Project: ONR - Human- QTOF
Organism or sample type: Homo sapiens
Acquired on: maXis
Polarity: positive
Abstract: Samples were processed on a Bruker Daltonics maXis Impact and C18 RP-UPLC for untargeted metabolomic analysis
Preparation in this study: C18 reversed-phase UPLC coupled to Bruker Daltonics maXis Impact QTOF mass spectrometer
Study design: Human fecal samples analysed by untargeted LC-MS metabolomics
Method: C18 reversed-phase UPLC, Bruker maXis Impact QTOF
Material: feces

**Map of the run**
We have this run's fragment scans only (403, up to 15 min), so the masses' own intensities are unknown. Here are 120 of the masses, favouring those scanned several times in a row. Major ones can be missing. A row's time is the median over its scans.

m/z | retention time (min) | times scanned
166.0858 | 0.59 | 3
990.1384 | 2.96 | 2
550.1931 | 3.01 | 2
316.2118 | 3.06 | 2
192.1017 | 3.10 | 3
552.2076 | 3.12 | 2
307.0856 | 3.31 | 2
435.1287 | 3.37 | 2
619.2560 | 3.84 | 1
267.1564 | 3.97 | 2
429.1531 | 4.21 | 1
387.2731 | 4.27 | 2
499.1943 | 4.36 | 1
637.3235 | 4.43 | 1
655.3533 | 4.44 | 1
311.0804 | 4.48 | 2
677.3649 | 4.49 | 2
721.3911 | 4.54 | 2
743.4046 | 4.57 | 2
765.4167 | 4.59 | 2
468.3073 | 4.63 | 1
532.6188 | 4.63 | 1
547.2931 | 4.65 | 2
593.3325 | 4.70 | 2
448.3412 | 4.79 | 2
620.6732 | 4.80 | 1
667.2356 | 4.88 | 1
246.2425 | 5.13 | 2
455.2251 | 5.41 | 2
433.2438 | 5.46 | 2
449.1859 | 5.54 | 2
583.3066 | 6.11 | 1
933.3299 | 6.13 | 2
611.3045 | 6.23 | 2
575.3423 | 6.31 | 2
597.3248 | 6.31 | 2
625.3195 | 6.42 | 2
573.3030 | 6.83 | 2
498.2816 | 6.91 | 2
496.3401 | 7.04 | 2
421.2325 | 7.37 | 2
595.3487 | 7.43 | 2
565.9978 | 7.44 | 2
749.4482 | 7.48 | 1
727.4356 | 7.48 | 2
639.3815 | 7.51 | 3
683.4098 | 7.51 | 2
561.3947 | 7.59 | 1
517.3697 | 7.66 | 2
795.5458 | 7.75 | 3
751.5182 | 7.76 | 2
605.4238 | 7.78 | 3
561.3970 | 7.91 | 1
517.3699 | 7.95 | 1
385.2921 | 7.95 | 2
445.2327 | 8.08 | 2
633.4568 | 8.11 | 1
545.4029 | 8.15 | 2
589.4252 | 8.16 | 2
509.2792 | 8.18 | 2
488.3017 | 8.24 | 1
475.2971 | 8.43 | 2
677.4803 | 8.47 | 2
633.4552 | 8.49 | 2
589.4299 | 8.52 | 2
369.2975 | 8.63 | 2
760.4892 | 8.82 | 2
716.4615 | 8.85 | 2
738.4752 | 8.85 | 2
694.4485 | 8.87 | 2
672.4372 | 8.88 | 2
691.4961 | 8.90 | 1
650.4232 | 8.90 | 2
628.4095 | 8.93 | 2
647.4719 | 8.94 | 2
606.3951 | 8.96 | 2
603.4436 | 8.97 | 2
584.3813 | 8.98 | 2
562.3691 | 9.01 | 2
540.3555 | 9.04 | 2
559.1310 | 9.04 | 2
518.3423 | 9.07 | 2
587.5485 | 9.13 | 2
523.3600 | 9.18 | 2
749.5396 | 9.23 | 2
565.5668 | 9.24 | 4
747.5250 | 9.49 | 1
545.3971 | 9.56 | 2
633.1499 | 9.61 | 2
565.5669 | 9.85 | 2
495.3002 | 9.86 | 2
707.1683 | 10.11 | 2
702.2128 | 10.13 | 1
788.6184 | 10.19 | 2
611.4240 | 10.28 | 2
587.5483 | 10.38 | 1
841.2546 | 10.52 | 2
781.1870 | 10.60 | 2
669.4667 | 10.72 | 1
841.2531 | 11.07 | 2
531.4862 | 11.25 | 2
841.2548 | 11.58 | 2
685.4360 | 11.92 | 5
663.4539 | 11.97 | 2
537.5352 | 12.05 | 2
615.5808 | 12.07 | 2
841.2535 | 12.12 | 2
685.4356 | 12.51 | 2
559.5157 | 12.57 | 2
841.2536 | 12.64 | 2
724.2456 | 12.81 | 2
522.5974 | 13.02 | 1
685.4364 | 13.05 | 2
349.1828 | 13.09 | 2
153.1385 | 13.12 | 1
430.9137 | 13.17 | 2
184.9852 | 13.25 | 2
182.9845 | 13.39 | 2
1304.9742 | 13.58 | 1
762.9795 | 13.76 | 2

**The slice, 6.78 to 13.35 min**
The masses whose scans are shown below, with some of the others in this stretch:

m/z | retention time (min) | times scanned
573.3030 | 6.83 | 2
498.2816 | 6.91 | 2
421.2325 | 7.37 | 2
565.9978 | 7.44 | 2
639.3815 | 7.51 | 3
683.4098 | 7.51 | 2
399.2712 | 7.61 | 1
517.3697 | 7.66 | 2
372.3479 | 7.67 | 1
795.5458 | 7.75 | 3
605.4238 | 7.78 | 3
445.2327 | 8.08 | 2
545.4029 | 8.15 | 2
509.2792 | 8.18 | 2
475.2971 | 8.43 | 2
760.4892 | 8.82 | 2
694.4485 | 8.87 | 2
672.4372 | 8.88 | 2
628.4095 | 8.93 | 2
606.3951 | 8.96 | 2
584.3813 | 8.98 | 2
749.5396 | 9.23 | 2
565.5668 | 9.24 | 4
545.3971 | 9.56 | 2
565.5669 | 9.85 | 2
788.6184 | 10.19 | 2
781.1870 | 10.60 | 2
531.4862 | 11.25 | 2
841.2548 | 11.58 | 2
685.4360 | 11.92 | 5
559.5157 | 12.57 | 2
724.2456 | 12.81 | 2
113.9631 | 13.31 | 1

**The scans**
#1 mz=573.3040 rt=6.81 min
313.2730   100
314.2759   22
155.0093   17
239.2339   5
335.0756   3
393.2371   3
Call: Probably LPI 16:0, C25H49O12P, as [M+H]+.
Peak assignments:
  m/z 155.0093 C3H8O5P+
  m/z 313.2730 C19H37O3+

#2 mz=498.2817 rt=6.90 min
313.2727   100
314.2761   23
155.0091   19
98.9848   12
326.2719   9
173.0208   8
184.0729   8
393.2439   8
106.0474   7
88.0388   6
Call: The ion is C22H45NO9P+.
Peak assignments:
  m/z 88.0388 C3H6NO2+
  m/z 98.9848 H4O4P+
  m/z 173.0208 C3H10O6P+
  m/z 184.0729 C5H15NO4P+
  m/z 313.2727 C19H37O3+ (loss of C3H8NO6P)

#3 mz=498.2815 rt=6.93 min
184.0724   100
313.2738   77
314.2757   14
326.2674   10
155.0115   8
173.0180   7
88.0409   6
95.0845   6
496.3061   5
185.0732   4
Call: Tentatively the lipid LPS 16:0 (C22H44NO9P, [M+H]+).
Peak assignments:
  m/z 95.0845 C7H11+
  m/z 155.0115 C3H8O5P+
  m/z 184.0724 C5H15NO4P+
  m/z 313.2738 C19H37O3+ (loss of C3H8NO6P)
  m/z 326.2674 C19H36NO3+ (loss of C3H9O6P)

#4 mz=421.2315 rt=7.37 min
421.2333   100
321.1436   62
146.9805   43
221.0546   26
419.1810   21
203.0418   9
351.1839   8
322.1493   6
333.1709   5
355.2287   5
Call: Likely Tri(butoxyethyl)phosphate, CCCCOCCOP(=O)(OCCOCCCC)OCCOCCCC or a close isomer (C18H39O7P, [M+Na]+). A better scan would help confirm this.
Peak assignments:
  m/z 221.0546 C6H15NaO5P+
  m/z 321.1436 C12H27NaO6P+ (loss of C6H12O)
  m/z 421.2333 C18H39NaO7P+ (precursor)
Ranked candidates for C18H39O7P [M+Na]+:
  Tri(butoxyethyl)phosphate, CCCCOCCOP(=O)(OCCOCCCC)OCCOCCCC 0.45
  other 0.55

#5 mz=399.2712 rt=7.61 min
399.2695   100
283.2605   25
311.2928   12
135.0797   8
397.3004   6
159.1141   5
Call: Formula: undetermined. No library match.

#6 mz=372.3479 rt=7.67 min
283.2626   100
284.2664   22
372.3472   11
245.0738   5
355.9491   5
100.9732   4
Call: The ion is C22H46NO3+.
Peak assignments:
  m/z 283.2626 C18H35O2+ (loss of C4H11NO)
  m/z 372.3472 C22H46NO3+ (precursor)

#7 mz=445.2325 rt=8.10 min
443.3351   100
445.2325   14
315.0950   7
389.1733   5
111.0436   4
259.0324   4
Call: The ion is C20H39NaO7P+. This ion alone may not settle the call. Some main peaks are unassigned, so the spectrum may be mixed.

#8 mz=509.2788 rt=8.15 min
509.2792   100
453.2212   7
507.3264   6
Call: The ion is C29H43NaO4P+. This ion alone may not settle the call.

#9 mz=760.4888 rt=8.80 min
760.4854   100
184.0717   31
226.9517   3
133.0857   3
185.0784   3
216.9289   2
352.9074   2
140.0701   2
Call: Level 4: C43H71NO8P+.
Peak assignments:
  m/z 140.0701 C7H10NO2+
  m/z 760.4854 C43H71NO8P+ (precursor)

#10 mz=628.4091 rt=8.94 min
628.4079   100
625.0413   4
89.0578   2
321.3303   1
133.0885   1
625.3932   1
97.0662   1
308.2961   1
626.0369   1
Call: Ion formula probably C30H62NO10S+. A better scan would help confirm this.

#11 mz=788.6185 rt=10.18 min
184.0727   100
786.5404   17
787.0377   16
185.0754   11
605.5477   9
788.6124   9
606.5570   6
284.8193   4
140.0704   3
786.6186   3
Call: C44H87NO8P+; most likely C44H86NO8P as [M+H]+. No structure assigned.
Peak assignments:
  m/z 184.0727 C5H15NO4P+
  m/z 605.5477 C39H73O4+ (loss of C5H14NO4P)
  m/z 788.6124 C44H87NO8P+ (precursor)

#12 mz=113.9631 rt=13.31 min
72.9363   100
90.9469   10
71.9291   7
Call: Reads as iron adduct ion (FeC2H4NO+).

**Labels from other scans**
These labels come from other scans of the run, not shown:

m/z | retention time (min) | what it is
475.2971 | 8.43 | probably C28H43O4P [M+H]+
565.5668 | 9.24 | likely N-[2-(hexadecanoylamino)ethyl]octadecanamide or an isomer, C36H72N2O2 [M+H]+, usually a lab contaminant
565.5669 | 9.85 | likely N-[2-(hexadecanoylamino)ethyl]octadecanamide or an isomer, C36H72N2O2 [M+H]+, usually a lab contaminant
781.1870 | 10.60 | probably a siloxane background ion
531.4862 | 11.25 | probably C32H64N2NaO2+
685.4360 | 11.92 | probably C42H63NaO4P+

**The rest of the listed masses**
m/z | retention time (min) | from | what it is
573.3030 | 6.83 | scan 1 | likely LPI 16:0, C25H49O12P [M+H]+
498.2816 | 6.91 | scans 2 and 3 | tentatively LPS 16:0, C22H44NO9P [M+H]+
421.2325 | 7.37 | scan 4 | likely Tri(butoxyethyl)phosphate or an isomer, C18H39O7P [M+Na]+, usually a lab contaminant
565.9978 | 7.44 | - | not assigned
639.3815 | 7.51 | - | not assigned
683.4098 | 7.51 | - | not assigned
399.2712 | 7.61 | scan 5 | not assigned
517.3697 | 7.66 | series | likely a PEG-type polymer or detergent, in a series 44.026 Da apart in neutral mass
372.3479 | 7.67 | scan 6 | C22H46NO3+
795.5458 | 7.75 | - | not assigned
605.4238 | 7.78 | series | likely a PEG-type polymer or detergent, in a series 44.026 Da apart in neutral mass
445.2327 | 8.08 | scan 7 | probably C20H39NaO7P+ (the spectrum may be mixed)
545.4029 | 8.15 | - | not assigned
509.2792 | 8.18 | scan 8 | probably C29H43NaO4P+
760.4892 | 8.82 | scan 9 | C43H71NO8P+, in a PEG-type series, so probably a contaminant
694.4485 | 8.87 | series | likely a PEG-type polymer or detergent, in a series 44.026 Da apart in neutral mass
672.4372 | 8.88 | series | likely a PEG-type polymer or detergent, in a series 44.026 Da apart in neutral mass
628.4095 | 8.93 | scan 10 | tentatively C30H62NO10S+, in a PEG-type series, so probably a contaminant
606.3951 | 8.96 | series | likely a PEG-type polymer or detergent, in a series 44.026 Da apart in neutral mass
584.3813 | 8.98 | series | likely a PEG-type polymer or detergent, in a series 44.026 Da apart in neutral mass
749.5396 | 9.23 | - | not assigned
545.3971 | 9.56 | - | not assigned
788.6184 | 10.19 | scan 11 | probably C44H86NO8P [M+H]+
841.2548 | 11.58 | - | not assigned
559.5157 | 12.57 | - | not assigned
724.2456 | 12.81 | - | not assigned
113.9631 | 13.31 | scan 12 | probably an iron adduct ion